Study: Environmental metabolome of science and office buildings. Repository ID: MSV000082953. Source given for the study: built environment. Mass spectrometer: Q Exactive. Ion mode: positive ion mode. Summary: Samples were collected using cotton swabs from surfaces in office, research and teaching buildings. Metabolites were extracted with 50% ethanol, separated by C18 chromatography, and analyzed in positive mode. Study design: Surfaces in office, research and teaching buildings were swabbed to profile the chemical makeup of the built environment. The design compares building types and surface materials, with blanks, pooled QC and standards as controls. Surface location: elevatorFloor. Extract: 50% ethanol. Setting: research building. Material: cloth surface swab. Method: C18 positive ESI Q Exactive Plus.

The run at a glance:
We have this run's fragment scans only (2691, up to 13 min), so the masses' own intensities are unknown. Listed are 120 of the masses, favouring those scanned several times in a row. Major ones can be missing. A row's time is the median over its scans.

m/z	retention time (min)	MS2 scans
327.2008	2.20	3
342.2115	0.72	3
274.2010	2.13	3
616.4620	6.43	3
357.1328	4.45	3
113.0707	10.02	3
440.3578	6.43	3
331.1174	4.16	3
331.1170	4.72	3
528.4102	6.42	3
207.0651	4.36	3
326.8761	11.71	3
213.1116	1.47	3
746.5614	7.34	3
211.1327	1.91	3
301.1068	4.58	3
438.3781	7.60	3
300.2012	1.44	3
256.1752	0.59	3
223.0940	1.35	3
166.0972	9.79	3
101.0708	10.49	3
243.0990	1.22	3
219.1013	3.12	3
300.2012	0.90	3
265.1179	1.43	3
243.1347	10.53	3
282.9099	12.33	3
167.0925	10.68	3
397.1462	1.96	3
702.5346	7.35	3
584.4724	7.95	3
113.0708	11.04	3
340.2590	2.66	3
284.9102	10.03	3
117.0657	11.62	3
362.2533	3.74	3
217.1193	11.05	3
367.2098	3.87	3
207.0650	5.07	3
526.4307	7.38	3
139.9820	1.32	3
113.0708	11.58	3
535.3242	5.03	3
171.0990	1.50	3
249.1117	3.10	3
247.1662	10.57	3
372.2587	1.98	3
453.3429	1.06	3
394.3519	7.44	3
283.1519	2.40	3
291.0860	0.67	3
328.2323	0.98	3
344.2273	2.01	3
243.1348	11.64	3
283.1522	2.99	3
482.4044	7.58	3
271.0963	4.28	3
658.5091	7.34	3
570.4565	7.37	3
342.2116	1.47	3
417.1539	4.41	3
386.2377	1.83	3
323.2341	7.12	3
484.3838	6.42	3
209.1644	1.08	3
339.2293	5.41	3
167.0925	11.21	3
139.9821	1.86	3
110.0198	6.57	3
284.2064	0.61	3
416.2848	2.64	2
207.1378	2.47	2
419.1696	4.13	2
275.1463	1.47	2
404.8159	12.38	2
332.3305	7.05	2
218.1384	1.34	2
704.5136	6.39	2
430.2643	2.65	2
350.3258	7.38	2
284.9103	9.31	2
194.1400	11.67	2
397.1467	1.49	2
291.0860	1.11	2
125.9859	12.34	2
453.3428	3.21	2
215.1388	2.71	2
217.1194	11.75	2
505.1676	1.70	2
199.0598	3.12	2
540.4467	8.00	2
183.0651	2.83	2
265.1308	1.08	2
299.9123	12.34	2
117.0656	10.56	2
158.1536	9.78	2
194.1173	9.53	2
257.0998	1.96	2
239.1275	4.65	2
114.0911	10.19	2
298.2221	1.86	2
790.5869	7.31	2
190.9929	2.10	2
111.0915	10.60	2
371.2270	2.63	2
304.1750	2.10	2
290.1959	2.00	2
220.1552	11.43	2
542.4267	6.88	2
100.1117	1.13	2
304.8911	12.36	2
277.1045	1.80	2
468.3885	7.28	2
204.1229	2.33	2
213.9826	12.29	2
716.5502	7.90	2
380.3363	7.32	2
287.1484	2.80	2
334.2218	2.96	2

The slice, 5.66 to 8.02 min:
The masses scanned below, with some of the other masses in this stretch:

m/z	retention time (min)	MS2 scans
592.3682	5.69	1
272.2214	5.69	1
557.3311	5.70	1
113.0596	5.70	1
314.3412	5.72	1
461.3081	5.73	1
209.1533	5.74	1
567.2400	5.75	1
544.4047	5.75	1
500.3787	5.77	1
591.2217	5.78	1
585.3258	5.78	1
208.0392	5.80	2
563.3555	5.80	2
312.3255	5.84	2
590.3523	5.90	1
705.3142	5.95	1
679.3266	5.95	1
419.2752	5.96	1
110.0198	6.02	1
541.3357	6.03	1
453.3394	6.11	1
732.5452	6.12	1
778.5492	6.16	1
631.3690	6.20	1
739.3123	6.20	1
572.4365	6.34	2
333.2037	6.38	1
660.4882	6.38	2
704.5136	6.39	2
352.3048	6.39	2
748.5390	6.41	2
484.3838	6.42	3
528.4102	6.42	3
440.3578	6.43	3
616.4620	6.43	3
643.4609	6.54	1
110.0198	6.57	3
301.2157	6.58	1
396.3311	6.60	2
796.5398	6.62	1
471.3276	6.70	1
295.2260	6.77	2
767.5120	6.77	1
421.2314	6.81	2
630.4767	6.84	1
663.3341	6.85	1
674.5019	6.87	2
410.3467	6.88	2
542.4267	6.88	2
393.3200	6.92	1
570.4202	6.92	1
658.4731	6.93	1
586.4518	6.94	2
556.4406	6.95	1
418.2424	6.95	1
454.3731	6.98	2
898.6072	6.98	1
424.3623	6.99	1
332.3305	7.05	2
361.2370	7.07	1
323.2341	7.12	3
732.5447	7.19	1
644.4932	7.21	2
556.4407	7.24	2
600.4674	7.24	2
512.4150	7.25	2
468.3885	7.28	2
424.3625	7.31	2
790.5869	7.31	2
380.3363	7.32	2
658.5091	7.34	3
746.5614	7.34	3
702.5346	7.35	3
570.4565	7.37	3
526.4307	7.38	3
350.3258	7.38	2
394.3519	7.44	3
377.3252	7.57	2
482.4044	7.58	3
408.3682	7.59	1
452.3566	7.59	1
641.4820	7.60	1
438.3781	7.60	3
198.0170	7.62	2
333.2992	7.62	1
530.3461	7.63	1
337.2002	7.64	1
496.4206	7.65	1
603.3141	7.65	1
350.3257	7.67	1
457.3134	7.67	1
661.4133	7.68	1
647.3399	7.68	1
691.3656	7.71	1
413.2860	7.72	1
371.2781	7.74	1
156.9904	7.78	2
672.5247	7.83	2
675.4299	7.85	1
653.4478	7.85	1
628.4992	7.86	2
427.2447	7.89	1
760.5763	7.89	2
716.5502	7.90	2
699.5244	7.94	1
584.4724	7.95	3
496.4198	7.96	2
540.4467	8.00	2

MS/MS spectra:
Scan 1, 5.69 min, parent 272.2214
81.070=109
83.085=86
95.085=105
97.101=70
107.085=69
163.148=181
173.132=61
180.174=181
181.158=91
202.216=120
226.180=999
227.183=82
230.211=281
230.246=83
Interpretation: Ion C15H30NO3+, likely [M+H]+ of C15H29NO3; structure open.
Annotated peaks: 81.070: C6H9+ (C9H21NO3 lost); 83.085: C6H11+ (C9H19NO3 lost); 95.085: C7H11+ (C8H19NO3 lost); 97.101: C7H13+ (C8H17NO3 lost); 107.085: C8H11+; 163.148: C12H19+; 173.132: C13H17+; 180.174: C12H22N+ (C3H8O3 lost); 181.158: C12H21O+ (C3H9NO2 lost); 202.216: C12H28NO+ (C3H2O2 lost); 226.180: C13H24NO2+ (C2H6O lost); 230.211: C13H28NO2+ (C2H2O lost)

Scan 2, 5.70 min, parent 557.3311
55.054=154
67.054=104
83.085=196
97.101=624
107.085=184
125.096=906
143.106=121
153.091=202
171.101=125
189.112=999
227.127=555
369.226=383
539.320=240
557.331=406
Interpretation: Tentative composition C29H49O10+. A better scan would help confirm this.
Annotated peaks: 55.054: C4H7+; 67.054: C5H7+; 83.085: C6H11+; 97.101: C7H13+; 107.085: C8H11+; 125.096: C8H13O+; 143.106: C8H15O2+; 153.091: C9H13O2+; 171.101: C9H15O3+; 189.112: C9H17O4+; 227.127: C12H19O4+; 369.226: C20H33O6+ (C9H16O4 lost); 539.320: C29H47O9+ (H2O lost); 557.331: C29H49O10+ precursor

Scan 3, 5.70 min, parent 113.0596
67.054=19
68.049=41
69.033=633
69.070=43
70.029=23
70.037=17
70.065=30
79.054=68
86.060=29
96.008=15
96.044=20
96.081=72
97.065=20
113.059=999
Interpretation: [M+H-H2O]+ of C6H10O3; best candidate, uncertain: (Hydroxyethyl)methacrylate, C=C(C)C(=O)OCCO.
Annotated peaks: 69.033: C4H5O+ (C2H4O lost); 69.070: C5H9+ (CO2 lost); 113.059: C6H9O2+ precursor
Structure candidates for C6H10O3 [M+H-H2O]+, most likely first: (Hydroxyethyl)methacrylate, C=C(C)C(=O)OCCO (0.67); other (0.33)

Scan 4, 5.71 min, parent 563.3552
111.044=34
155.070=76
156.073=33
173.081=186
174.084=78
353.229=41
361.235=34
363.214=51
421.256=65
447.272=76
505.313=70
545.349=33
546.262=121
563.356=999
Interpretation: Ion C30H52NaO8+, likely [M+Na]+ of C30H52O8; structure open. A better scan would help confirm this.
Annotated peaks: 111.044: C6H7O2+; 155.070: C8H11O3+; 173.081: C8H13O4+; 353.229: C18H34NaO5+; 361.235: C20H34NaO4+; 363.214: C19H32NaO5+; 421.256: C22H38NaO6+ (C8H14O2 lost); 447.272: C24H40NaO6+ (C6H12O2 lost); 505.313: C27H46NaO7+ (C3H6O lost); 563.356: C30H52NaO8+ precursor

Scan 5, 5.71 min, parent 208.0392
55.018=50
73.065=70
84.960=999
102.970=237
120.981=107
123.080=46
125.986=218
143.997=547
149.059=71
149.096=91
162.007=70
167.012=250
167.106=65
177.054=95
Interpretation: Reads as calcium adduct ion (CaC7H10N3O2+).

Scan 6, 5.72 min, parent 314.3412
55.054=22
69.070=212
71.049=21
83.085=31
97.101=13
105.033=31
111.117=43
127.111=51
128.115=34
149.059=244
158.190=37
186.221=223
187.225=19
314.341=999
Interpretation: Tentative composition C20H44NO+.
Annotated peaks: 55.054: C4H7+; 69.070: C5H9+; 71.049: C4H7O+; 83.085: C6H11+; 97.101: C7H13+; 111.117: C8H15+; 127.111: C8H15O+; 158.190: C10H24N+ (C10H20O lost); 186.221: C12H28N+ (C8H16O lost); 314.341: C20H44NO+ precursor

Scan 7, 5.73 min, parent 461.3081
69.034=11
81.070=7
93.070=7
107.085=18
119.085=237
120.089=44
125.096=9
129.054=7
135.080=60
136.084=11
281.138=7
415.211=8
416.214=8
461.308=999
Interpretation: Ion C22H46NaO8+, likely [M+Na]+ of C22H46O8; structure open. This ion alone may not settle the call.
Annotated peaks: 69.034: C4H5O+; 107.085: C8H11+; 119.085: C9H11+; 135.080: C9H11O+; 461.308: C22H46NaO8+ precursor

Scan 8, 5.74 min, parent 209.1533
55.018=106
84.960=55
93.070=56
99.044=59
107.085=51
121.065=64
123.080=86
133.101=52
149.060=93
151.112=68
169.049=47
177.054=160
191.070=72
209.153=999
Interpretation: Composition C13H21O2+; not identified further.
Annotated peaks: 55.018: C3H3O+ (C10H18O lost); 93.070: C7H9+ (C6H12O2 lost); 99.044: C5H7O2+ (C8H14 lost); 107.085: C8H11+ (C5H10O2 lost); 121.065: C8H9O+ (C5H12O lost); 123.080: C8H11O+ (C5H10O lost); 133.101: C10H13+ (C3H8O2 lost); 151.112: C10H15O+ (C3H6O lost); 209.153: C13H21O2+ precursor

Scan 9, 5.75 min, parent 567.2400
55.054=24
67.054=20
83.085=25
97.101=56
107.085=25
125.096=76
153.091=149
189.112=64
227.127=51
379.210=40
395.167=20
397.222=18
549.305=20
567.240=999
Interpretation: Ion C26H40NaO12+, likely [M+Na]+ of C26H40O12; structure open.
Annotated peaks: 55.054: C4H7+; 67.054: C5H7+; 83.085: C6H11+; 97.101: C7H13+; 107.085: C8H11+; 125.096: C8H13O+; 153.091: C9H13O2+; 189.112: C9H17O4+; 227.127: C12H19O4+; 379.210: C21H31O6+ (C5H9NaO6 lost); 395.167: C18H28NaO8+ (C8H12O4 lost); 397.222: C21H33O7+ (C5H7NaO5 lost); 567.240: C26H40NaO12+ precursor

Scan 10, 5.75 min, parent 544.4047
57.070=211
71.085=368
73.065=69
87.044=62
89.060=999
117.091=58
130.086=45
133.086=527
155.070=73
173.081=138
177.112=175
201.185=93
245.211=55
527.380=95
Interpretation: [M+NH4]+ of C26H54O10; best candidate, uncertain: CCCCCCCCOCCOCCOCCOCCOCCOCCOCCOCCOCCO. Likely class: Organooxygen compounds.
Annotated peaks: 57.070: C4H9+; 71.085: C5H11+; 73.065: C4H9O+; 87.044: C4H7O2+; 89.060: C4H9O2+; 117.091: C6H13O2+; 133.086: C6H13O3+; 155.070: C8H11O3+; 173.081: C8H13O4+; 177.112: C8H17O4+; 201.185: C12H25O2+; 245.211: C14H29O3+; 527.380: C26H55O10+ (NH3 lost)
Structure candidates for C26H54O10 [M+NH4]+, most likely first: CCCCCCCCOCCOCCOCCOCCOCCOCCOCCOCCOCCO (0.56); CCCCC(CC)COCCOCCOCCOCCOCCOCCOCCOCCOCCO (0.07); other (0.37)

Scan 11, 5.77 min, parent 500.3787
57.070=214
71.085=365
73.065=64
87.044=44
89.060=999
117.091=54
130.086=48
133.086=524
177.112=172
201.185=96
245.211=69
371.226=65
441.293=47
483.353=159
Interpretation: [M+NH4]+ of C24H50O9; best candidate, uncertain: CCCCCCCCOCCOCCOCCOCCOCCOCCOCCOCCO. Likely class: Organooxygen compounds.
Annotated peaks: 57.070: C4H9+; 71.085: C5H11+; 73.065: C4H9O+; 87.044: C4H7O2+; 89.060: C4H9O2+; 117.091: C6H13O2+; 133.086: C6H13O3+; 177.112: C8H17O4+; 201.185: C12H25O2+; 245.211: C14H29O3+; 371.226: C16H35O9+ (C8H19N lost); 483.353: C24H51O9+ (NH3 lost)
Structure candidates for C24H50O9 [M+NH4]+, most likely first: CCCCCCCCOCCOCCOCCOCCOCCOCCOCCOCCO (0.65); other (0.35)

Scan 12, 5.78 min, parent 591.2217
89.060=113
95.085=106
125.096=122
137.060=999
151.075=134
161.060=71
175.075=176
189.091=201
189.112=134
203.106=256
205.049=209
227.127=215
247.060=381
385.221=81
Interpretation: Ranked ion formulas (unconfirmed): C33H35O10+, score 0.78. The first would be C33H34O10 as [M+H]+. If C33H35O10+: assigned ions: 247.060 C13H11O5+, 227.127 C12H19O4+, 205.049 C11H9O4+, 203.106 C13H15O2+, 189.112 C9H17O4+, 189.091 C12H13O2+, 175.075 C11H11O2+, 161.060 C10H9O2+, 151.075 C9H11O2+, 137.060 C8H9O2+, 125.096 C8H13O+, 95.085 C7H11+, 89.060 C4H9O2+.

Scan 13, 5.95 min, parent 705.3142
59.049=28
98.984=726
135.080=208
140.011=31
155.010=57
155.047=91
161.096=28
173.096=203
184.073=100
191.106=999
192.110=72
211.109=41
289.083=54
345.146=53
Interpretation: By mass alone: 135.080 C9H11O+. Ranked ion formulas (unconfirmed): C40H46N2NaO8+, score 0.09.

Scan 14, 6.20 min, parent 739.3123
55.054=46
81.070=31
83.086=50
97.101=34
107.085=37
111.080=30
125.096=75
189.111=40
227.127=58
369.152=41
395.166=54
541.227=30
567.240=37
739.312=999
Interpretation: By mass alone: 125.096 C8H13O+, 111.080 C7H11O+, 107.085 C8H11+, 97.101 C7H13+, 83.086 C6H11+, 81.070 C6H9+, 55.054 C4H7+. Ranked ion formulas (unconfirmed): C34H52NaO16+, score 0.10.

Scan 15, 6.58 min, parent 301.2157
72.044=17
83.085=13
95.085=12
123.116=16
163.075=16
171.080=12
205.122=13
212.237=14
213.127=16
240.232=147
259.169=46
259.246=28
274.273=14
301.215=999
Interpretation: Composition C20H29O2+; not identified further.

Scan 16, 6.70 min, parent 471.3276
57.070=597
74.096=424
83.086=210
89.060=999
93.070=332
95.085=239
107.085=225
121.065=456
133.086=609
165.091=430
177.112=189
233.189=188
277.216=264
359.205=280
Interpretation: By mass alone: 165.091 C10H13O2+, 133.086 C6H13O3+, 121.065 C8H9O+, 107.085 C8H11+, 95.085 C7H11+, 93.070 C7H9+, 89.060 C4H9O2+, 83.086 C6H11+, 74.096 C4H12N+, 57.070 C4H9+.

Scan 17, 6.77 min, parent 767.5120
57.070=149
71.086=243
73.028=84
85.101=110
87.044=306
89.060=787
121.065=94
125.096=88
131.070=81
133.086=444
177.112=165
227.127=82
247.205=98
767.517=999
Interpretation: By mass alone: 133.086 C6H13O3+, 131.070 C6H11O3+, 125.096 C8H13O+, 121.065 C8H9O+, 89.060 C4H9O2+, 87.044 C4H7O2+, 85.101 C6H13+, 73.028 C3H5O2+, 71.086 C5H11+, 57.070 C4H9+.

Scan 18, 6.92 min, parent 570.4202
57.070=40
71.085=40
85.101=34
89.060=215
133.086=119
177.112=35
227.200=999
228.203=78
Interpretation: [M+NH4]+ of C28H56O10; probably CCCCCCCCCCCC(=O)OCCOCCOCCOCCOCCOCCOCCOCCO or a near isomer. Likely class: Fatty Acyls.
Annotated peaks: 89.060: C4H9O2+; 133.086: C6H13O3+; 227.200: C14H27O2+

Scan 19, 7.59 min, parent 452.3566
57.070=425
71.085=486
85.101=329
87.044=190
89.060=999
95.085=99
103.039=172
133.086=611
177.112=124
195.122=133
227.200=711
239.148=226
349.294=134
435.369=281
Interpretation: Tentative composition C23H50NO7+.
Annotated peaks: 57.070: C4H9+; 71.085: C5H11+; 85.101: C6H13+; 87.044: C4H7O2+; 89.060: C4H9O2+; 95.085: C7H11+; 103.039: C4H7O3+; 133.086: C6H13O3+; 177.112: C8H17O4+; 195.122: C8H19O5+; 227.200: C14H27O2+; 239.148: C10H23O6+; 349.294: C19H41O5+ (C4H9NO2 lost)
Structure candidates for C23H46O7 [M+NH4]+, most likely first: CCCCCCCCCCCCCOC(=O)COCCOCCOCCOCCO (0.10); CCCCCCCCCCCCCOCCOCCOCCOCCOCC(=O)O (0.06); C=CCCCCCCCCCOCCOCCOCCOCCOCCOCCO (0.04); other (0.80)

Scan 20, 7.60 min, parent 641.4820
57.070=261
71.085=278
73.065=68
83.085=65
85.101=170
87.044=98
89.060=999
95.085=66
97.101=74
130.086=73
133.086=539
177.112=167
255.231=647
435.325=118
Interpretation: Ion C33H69O11+, likely [M+H]+ of C33H68O11; structure open. A better scan would help confirm this.
Annotated peaks: 57.070: C4H9+; 71.085: C5H11+; 73.065: C4H9O+; 83.085: C6H11+; 85.101: C6H13+; 87.044: C4H7O2+; 89.060: C4H9O2+; 95.085: C7H11+; 97.101: C7H13+; 133.086: C6H13O3+; 177.112: C8H17O4+; 255.231: C16H31O2+
Structure candidates for C33H68O11 [M+H]+, most likely first: C13-Alcohol-10-ethoxylate, CCCCCCCCCCCCCOCCOCCOCCOCCOCCOCCOCCOCCOCCOCCO (0.11); other (0.89)

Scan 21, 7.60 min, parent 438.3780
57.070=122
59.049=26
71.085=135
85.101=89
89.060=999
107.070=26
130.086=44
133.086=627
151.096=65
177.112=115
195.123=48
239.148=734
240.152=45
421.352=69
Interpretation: Ion C23H52NO6+, likely [M+NH4]+ of C23H48O6; structure open.
Annotated peaks: 57.070: C4H9+; 71.085: C5H11+; 85.101: C6H13+; 151.096: C6H15O4+; 195.123: C8H19O5+; 239.148: C10H23O6+ (C13H29N lost); 421.352: C23H49O6+ (NH3 lost)
Structure candidates for C23H48O6 [M+NH4]+, most likely first: 2-[2-[2-[2-(2-tridecoxyethoxy)ethoxy]ethoxy]ethoxy]ethanol, CCCCCCCCCCCCCOCCOCCOCCOCCOCCO (0.13); CCCCCCCCCCCC(C)OCCOCCOCCOCCOCCO (in silico) (0.08); CCCCCCCC(CCCCC)OCCOCCOCCOCCOCCO (0.03); other (0.76)

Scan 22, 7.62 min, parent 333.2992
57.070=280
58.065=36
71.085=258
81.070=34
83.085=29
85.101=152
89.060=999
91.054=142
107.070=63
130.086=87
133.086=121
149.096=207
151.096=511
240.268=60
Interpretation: [M+H]+ of C19H40O4; a weak lead is 2-[2-(2-tridecoxyethoxy)ethoxy]ethanol, CCCCCCCCCCCCCOCCOCCOCCO or something close to it.
Annotated peaks: 57.070: C4H9+; 71.085: C5H11+; 85.101: C6H13+; 91.054: C7H7+; 107.070: C4H11O3+; 151.096: C6H15O4+ (C13H26 lost)

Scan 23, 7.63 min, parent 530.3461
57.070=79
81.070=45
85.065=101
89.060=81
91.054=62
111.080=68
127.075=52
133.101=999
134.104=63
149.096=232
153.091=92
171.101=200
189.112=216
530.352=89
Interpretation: Ion C31H48NO6+, likely [M+NH4]+ of C31H44O6; structure open. Likely class: Benzene and substituted derivatives.
Annotated peaks: 57.070: C4H9+; 81.070: C6H9+; 85.065: C5H9O+; 91.054: C7H7+; 111.080: C7H11O+; 127.075: C7H11O2+; 133.101: C10H13+; 149.096: C10H13O+; 153.091: C9H13O2+; 171.101: C9H15O3+; 189.112: C9H17O4+; 530.352: C31H48NO6+ precursor

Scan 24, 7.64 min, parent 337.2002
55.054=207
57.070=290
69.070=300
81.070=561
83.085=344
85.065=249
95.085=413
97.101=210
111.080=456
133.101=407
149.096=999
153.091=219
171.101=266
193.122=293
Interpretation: Ion C19H29O5+, likely [M+H]+ of C19H28O5; structure open.
Annotated peaks: 55.054: C4H7+; 57.070: C4H9+; 69.070: C5H9+; 81.070: C6H9+; 83.085: C6H11+; 85.065: C5H9O+; 95.085: C7H11+; 97.101: C7H13+; 111.080: C7H11O+; 133.101: C10H13+; 149.096: C10H13O+ (C9H16O4 lost); 153.091: C9H13O2+ (C10H16O3 lost); 171.101: C9H15O3+ (C10H14O2 lost); 193.122: C12H17O2+ (C7H12O3 lost)

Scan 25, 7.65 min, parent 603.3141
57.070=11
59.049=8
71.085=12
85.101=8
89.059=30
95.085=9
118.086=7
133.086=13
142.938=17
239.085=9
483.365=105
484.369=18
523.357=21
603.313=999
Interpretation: Neutral losses: SO3 to 523.357. By mass alone: 133.086 C6H13O3+, 118.086 C5H12NO2+, 95.085 C7H11+, 89.059 C4H9O2+, 85.101 C6H13+, 71.085 C5H11+, 59.049 C3H7O+, 57.070 C4H9+.

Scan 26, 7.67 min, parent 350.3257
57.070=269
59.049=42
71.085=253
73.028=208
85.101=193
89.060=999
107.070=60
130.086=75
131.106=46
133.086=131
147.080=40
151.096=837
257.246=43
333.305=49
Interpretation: Elutes with scan 22, and the two masses fit one molecule, C19H40O4, as [M+H]+ there and [M+NH4]+ here. [M+NH4]+ of C19H40O4; a weak lead is 2-[2-(2-tridecoxyethoxy)ethoxy]ethanol, CCCCCCCCCCCCCOCCOCCOCCO or something close to it. Likely class: Organooxygen compounds.
Annotated peaks: 57.070: C4H9+; 59.049: C3H7O+; 71.085: C5H11+; 73.028: C3H5O2+; 85.101: C6H13+; 107.070: C4H11O3+; 131.106: C7H15O2+; 151.096: C6H15O4+ (C13H29N lost); 257.246: C16H33O2+

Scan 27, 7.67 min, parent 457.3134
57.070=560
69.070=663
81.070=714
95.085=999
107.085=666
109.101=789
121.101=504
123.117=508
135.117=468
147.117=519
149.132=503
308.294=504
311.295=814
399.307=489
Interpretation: By mass alone: 149.132 C11H17+, 147.117 C11H15+, 135.117 C10H15+, 123.117 C9H15+, 121.101 C9H13+, 109.101 C8H13+, 107.085 C8H11+, 95.085 C7H11+, 81.070 C6H9+, 69.070 C5H9+, 57.070 C4H9+.

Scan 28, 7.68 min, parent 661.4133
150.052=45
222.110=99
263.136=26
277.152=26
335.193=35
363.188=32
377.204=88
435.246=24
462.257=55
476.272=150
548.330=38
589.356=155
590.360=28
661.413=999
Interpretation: Ion C33H58N4NaO8+, likely [M+Na]+ of C33H58N4O8; structure open. Likely class: Peptidomimetics.
Annotated peaks: 150.052: C6H9NNaO2+; 222.110: C10H17NNaO3+; 263.136: C12H20N2NaO3+; 277.152: C13H22N2NaO3+; 462.257: C22H37N3NaO6+ (C11H21NO2 lost); 476.272: C23H39N3NaO6+ (C10H19NO2 lost); 548.330: C27H47N3NaO7+ (C6H11NO lost); 589.356: C29H50N4NaO7+ (C4H8O lost); 661.413: C33H58N4NaO8+ precursor
Structure candidates for C33H58N4O8 [M+Na]+, most likely first: Sporidesmolide-I, CC(C)CC1N=C(O)C(C(C)C)N=C(O)C(C(C)C)OC(=O)C(CC(C)C)N(C)C(=O)C(C(C)C)N=C(O)C(C(C)C)OC1=O (0.16); CC(C)CC1NC(=O)C(C(C)C)NC(=O)CC(C)COC(=O)C(CC(C)C)N(C)C(=O)C(C(C)C)NC(=O)C(C(C)C)OC1=O (0.14); other (0.70)

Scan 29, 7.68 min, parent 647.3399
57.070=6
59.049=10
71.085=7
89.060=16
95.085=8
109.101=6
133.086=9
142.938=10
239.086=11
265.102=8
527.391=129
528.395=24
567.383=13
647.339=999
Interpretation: By mass alone: 133.086 C6H13O3+, 95.085 C7H11+, 89.060 C4H9O2+, 71.085 C5H11+, 59.049 C3H7O+.

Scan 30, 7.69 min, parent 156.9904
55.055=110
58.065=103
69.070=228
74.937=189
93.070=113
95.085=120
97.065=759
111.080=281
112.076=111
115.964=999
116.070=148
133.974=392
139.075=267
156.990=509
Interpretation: Likely inorganic or metal-containing ion. A better scan would help confirm this.

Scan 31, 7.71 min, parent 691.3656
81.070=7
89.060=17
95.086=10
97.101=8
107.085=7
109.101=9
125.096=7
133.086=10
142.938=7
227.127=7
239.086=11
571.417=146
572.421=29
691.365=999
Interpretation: By mass alone: 133.086 C6H13O3+, 109.101 C8H13+, 107.085 C8H11+, 97.101 C7H13+, 95.086 C7H11+, 89.060 C4H9O2+, 81.070 C6H9+.

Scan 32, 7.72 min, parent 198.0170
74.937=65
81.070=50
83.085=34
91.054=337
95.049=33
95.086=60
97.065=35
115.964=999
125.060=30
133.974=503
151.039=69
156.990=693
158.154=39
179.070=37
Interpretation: No confident match or formula.

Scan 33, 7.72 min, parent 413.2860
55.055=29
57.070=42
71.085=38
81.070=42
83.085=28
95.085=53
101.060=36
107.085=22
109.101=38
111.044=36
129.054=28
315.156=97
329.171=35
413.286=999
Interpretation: By mass alone: 129.054 C6H9O3+, 111.044 C6H7O2+, 109.101 C8H13+, 107.085 C8H11+, 101.060 C5H9O2+, 95.085 C7H11+, 83.085 C6H11+, 81.070 C6H9+, 71.085 C5H11+, 57.070 C4H9+, 55.055 C4H7+.

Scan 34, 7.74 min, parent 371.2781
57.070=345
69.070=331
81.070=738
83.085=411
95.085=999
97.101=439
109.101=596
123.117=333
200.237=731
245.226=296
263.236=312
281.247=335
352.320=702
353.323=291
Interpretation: Tentative composition C21H39O5+.
Annotated peaks: 57.070: C4H9+; 69.070: C5H9+; 81.070: C6H9+; 83.085: C6H11+; 95.085: C7H11+; 97.101: C7H13+; 109.101: C8H13+; 123.117: C9H15+; 245.226: C18H29+; 263.236: C18H31O+ (C3H8O4 lost); 281.247: C18H33O2+ (C3H6O3 lost)

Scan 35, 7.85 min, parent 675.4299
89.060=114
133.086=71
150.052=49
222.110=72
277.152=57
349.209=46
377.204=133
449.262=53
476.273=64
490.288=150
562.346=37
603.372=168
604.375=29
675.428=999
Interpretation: Ion C34H60N4NaO8+, likely [M+Na]+ of C34H60N4O8; structure open. Likely class: Peptidomimetics. A better scan would help confirm this.
Annotated peaks: 150.052: C6H9NNaO2+; 222.110: C10H17NNaO3+; 277.152: C13H22N2NaO3+; 476.273: C23H39N3NaO6+ (C11H21NO2 lost); 490.288: C24H41N3NaO6+ (C10H19NO2 lost); 603.372: C30H52N4NaO7+ (C4H8O lost); 675.428: C34H60N4NaO8+ precursor
Structure candidates for C34H60N4O8 [M+Na]+, most likely first: CC(C)CC1NC(=O)C(C(C)C)NC(=O)C(C(C)C)OC(=O)C(CC(C)C)N(C)C(=O)C(C(C)C)NC(=O)C(CC(C)C)OC1=O (0.05); Sporidesmolide II, CCC(C)C1N=C(O)C(C(C)C)OC(=O)C(CC(C)C)N(C)C(=O)C(C(C)C)N=C(O)C(C(C)C)OC(=O)C(CC(C)C)N=C1O (0.04); CC(C)CC1C(=O)OC(C(C)C)C(=O)NC(C(C)C)C(=O)N(C)C(CC(C)C)C(=O)OC(C(C)C)C(=O)NC(C(C)C)C(=O)N1C (in silico) (0.03); other (0.88)

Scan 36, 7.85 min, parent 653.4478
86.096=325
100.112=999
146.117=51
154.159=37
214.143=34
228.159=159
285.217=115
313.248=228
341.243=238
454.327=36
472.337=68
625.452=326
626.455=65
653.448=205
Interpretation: Appears at about the same time as scan 35, and the two masses fit one molecule, C34H60N4O8, as [M+Na]+ there and [M+H]+ here. [M+H]+ of C34H60N4O8; a weak lead is Sporidesmolide II, CCC(C)C1N=C(O)C(C(C)C)OC(=O)C(CC(C)C)N(C)C(=O)C(C(C)C)N=C(O)C(C(C)C)OC(=O)C(CC(C)C)N=C1O or something close to it. Likely class: Peptidomimetics.
Annotated peaks: 86.096: C5H12N+; 100.112: C6H14N+; 146.117: C7H16NO2+; 228.159: C12H22NO3+; 285.217: C15H29N2O3+; 313.248: C17H33N2O3+; 341.243: C18H33N2O4+; 472.337: C24H46N3O6+ (C10H15NO2 lost); 625.452: C33H61N4O7+ (CO lost); 653.448: C34H61N4O8+ precursor

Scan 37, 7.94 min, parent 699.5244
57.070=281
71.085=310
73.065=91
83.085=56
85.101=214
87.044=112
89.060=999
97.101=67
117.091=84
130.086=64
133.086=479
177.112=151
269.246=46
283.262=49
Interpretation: [M+H]+ of C36H74O12; a weak lead is CCCCCCCCCCCCCCOCCOCCOCCOCCOCCOCCOCCOCCOCCOCCOCCO or something close to it. Likely class: Organooxygen compounds.
Annotated peaks: 57.070: C4H9+; 71.085: C5H11+; 73.065: C4H9O+; 83.085: C6H11+; 85.101: C6H13+; 87.044: C4H7O2+; 89.060: C4H9O2+; 97.101: C7H13+; 117.091: C6H13O2+; 133.086: C6H13O3+; 177.112: C8H17O4+; 269.246: C17H33O2+; 283.262: C18H35O2+

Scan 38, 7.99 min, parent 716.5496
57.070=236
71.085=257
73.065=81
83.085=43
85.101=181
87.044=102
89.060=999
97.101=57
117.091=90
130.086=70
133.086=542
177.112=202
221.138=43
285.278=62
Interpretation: Elutes with scan 37, and together they fit one molecule, C36H74O12, as [M+H]+ there and [M+NH4]+ here. [M+NH4]+ of C36H74O12; a weak lead is CCCCCCCCCCCCCCOCCOCCOCCOCCOCCOCCOCCOCCOCCOCCOCCO or something close to it. Likely class: Organooxygen compounds.
Annotated peaks: 57.070: C4H9+; 71.085: C5H11+; 73.065: C4H9O+; 83.085: C6H11+; 85.101: C6H13+; 87.044: C4H7O2+; 89.060: C4H9O2+; 97.101: C7H13+; 117.091: C6H13O2+; 133.086: C6H13O3+; 177.112: C8H17O4+; 221.138: C10H21O5+; 285.278: C18H37O2+

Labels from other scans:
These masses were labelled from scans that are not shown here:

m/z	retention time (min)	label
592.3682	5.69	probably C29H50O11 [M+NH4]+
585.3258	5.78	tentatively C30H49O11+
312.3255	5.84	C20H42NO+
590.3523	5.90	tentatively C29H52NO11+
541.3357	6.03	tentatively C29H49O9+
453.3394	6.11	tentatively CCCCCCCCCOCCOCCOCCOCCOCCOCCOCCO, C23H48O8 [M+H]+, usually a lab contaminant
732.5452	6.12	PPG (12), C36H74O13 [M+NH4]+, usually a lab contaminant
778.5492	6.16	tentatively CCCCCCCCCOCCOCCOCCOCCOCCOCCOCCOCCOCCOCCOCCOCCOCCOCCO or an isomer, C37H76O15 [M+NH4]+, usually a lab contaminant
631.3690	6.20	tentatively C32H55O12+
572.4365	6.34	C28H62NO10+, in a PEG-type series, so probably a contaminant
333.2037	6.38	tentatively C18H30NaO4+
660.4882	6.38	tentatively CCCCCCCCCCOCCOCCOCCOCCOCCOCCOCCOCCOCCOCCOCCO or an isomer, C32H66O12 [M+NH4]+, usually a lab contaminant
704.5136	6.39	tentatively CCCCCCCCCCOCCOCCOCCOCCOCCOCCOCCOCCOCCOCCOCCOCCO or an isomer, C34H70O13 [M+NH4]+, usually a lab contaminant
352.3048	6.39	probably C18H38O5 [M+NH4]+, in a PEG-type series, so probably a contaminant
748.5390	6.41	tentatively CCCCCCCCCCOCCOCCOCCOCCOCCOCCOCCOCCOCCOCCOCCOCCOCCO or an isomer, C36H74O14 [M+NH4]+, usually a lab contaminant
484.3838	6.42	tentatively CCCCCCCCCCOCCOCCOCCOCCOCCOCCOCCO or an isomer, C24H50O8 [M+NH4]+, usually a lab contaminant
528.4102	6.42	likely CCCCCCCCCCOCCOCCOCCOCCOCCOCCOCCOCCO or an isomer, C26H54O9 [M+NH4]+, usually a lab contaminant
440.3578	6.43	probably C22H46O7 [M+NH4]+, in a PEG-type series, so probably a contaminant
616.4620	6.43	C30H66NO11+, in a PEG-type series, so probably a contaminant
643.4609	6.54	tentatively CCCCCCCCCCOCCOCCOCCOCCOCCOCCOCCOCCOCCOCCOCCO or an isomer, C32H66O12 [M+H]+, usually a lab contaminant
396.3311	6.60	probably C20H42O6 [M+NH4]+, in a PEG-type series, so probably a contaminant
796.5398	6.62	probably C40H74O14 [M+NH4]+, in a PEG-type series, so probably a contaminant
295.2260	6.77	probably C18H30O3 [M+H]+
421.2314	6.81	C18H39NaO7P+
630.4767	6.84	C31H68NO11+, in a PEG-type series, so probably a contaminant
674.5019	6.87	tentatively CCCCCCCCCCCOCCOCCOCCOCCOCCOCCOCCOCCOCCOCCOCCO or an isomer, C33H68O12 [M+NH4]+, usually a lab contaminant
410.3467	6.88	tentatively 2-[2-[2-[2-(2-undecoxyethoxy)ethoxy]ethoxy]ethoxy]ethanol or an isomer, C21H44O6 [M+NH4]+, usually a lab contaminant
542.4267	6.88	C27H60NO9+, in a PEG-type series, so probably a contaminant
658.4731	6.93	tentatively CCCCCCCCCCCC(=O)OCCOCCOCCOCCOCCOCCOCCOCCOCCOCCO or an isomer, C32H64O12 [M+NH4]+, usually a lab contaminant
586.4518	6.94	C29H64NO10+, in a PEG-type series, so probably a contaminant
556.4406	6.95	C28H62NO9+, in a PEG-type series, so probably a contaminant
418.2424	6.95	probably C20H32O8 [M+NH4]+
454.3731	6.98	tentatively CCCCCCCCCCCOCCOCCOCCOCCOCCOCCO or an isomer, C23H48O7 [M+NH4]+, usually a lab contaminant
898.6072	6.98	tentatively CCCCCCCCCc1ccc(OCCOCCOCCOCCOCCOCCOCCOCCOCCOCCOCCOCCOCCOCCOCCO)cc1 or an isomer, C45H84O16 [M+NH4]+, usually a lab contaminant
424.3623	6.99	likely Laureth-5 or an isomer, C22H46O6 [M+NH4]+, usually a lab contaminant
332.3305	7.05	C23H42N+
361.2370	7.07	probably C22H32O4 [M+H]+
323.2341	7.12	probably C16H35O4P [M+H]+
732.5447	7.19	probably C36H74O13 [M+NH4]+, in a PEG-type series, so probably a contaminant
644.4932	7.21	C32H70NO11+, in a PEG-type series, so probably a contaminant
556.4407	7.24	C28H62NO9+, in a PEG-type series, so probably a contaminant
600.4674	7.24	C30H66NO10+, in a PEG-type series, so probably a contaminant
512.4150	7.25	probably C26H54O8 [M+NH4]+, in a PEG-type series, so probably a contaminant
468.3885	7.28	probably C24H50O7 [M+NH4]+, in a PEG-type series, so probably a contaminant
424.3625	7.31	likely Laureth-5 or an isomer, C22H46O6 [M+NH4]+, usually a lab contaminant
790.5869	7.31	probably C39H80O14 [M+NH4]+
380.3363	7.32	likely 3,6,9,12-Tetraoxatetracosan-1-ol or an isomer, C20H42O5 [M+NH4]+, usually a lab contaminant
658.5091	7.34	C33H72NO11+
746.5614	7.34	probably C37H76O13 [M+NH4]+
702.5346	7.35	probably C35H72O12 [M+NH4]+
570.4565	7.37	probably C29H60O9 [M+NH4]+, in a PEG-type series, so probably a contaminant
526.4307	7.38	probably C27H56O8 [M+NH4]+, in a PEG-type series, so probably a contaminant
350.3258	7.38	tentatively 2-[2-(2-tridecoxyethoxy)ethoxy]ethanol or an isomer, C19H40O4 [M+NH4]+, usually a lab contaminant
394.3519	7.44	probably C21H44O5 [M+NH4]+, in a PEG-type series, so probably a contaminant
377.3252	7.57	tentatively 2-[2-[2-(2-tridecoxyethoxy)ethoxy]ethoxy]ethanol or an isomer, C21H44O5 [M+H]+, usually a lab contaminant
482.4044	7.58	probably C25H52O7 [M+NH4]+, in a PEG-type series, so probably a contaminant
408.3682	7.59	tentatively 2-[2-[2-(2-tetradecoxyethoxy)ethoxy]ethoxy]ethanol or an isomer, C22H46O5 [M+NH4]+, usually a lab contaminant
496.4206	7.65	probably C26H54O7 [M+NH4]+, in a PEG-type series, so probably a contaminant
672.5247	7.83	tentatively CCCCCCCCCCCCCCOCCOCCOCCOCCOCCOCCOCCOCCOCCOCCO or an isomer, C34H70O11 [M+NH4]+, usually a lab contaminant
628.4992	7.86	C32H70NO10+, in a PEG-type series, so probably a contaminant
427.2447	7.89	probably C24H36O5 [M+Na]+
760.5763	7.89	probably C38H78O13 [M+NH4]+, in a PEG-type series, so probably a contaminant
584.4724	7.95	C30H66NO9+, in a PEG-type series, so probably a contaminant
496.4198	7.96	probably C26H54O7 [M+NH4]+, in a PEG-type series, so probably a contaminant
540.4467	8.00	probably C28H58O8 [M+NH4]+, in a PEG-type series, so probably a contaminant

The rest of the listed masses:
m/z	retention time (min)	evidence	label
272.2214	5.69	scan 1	probably C15H29NO3 [M+H]+
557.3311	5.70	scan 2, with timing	probably [M+H-H2O]+ of the molecule that gives 592.3682 (C29H50O11)
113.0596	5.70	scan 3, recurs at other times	tentatively (Hydroxyethyl)methacrylate, C6H10O3 [M+H-H2O]+, usually a lab contaminant (perhaps background, or a peak's tail)
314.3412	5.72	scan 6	tentatively C20H44NO+
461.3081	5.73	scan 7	probably C22H46O8 [M+Na]+
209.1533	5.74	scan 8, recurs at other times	C13H21O2+ (perhaps background, or a peak's tail)
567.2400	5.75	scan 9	probably C26H40O12 [M+Na]+
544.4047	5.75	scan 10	tentatively CCCCCCCCOCCOCCOCCOCCOCCOCCOCCOCCOCCO, C26H54O10 [M+NH4]+, usually a lab contaminant
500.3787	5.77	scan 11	tentatively CCCCCCCCOCCOCCOCCOCCOCCOCCOCCOCCO, C24H50O9 [M+NH4]+, usually a lab contaminant
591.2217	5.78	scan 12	not assigned
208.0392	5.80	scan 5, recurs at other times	probably a calcium adduct ion (perhaps background, or a peak's tail)
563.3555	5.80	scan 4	probably C30H52O8 [M+Na]+
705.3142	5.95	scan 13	not assigned
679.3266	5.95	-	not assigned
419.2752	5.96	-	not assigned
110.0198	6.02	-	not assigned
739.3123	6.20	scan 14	not assigned
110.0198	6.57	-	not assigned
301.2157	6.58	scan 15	probably C20H29O2+
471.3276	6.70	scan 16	not assigned
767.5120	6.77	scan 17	not assigned
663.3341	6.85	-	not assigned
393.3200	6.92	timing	probably [M+H]+ of the molecule that gives 410.3467 (C21H44O6), usually a lab contaminant
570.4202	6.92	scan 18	likely CCCCCCCCCCCC(=O)OCCOCCOCCOCCOCCOCCOCCOCCO or an isomer, C28H56O10 [M+NH4]+, usually a lab contaminant
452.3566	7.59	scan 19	tentatively C23H50NO7+
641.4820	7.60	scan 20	probably C33H68O11 [M+H]+, in a PEG-type series, so probably a contaminant
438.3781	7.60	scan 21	probably C23H48O6 [M+NH4]+, in a PEG-type series, so probably a contaminant
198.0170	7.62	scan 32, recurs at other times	not assigned (perhaps background, or a peak's tail)
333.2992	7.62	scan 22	tentatively 2-[2-(2-tridecoxyethoxy)ethoxy]ethanol or an isomer, C19H40O4 [M+H]+, usually a lab contaminant
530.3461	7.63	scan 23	probably C31H44O6 [M+NH4]+
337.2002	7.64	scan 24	probably C19H28O5 [M+H]+
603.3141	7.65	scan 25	not assigned
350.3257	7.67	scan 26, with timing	probably [M+NH4]+ of the molecule that gives 333.2992 (tentatively 2-[2-(2-tridecoxyethoxy)ethoxy]ethanol or an isomer), usually a lab contaminant
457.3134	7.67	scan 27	not assigned
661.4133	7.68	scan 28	probably C33H58N4O8 [M+Na]+
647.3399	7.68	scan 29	not assigned
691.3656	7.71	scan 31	not assigned
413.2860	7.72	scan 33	not assigned
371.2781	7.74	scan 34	tentatively C21H39O5+
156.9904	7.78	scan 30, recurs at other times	probably an inorganic or metal-containing ion (perhaps background, or a peak's tail)
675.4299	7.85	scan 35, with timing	probably [M+Na]+ of the molecule that gives 653.4478 (tentatively Sporidesmolide II or an isomer)
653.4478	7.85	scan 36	tentatively Sporidesmolide II or an isomer, C34H60N4O8 [M+H]+
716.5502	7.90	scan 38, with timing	probably [M+NH4]+ of the molecule that gives 699.5244 (C36H74O12), usually a lab contaminant
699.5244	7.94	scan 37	tentatively CCCCCCCCCCCCCCOCCOCCOCCOCCOCCOCCOCCOCCOCCOCCOCCO or an isomer, C36H74O12 [M+H]+, usually a lab contaminant

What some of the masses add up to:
- At 5.69 min, 2 masses probably come from one molecule, C29H50O11: 592.3682 [M+NH4]+ and 557.3311 [M+H-H2O]+.
- At 6.88 min, 2 masses probably come from one molecule, tentatively 2-[2-[2-[2-(2-undecoxyethoxy)ethoxy]ethoxy]ethoxy]ethanol or an isomer (C21H44O6), usually a lab contaminant: 410.3467 [M+NH4]+ and 393.3200 [M+H]+.
- At 7.62 min, 2 masses probably come from one molecule, tentatively 2-[2-(2-tridecoxyethoxy)ethoxy]ethanol or an isomer (C19H40O4), usually a lab contaminant: 333.2992 [M+H]+ and 350.3257 [M+NH4]+.
- At 7.85 min, 2 masses probably come from one molecule, tentatively Sporidesmolide II or an isomer (C34H60N4O8): 653.4478 [M+H]+ and 675.4299 [M+Na]+.
- At 7.94 min, 2 masses probably come from one molecule, tentatively CCCCCCCCCCCCCCOCCOCCOCCOCCOCCOCCOCCOCCOCCOCCOCCO or an isomer (C36H74O12), usually a lab contaminant: 699.5244 [M+H]+ and 716.5502 [M+NH4]+.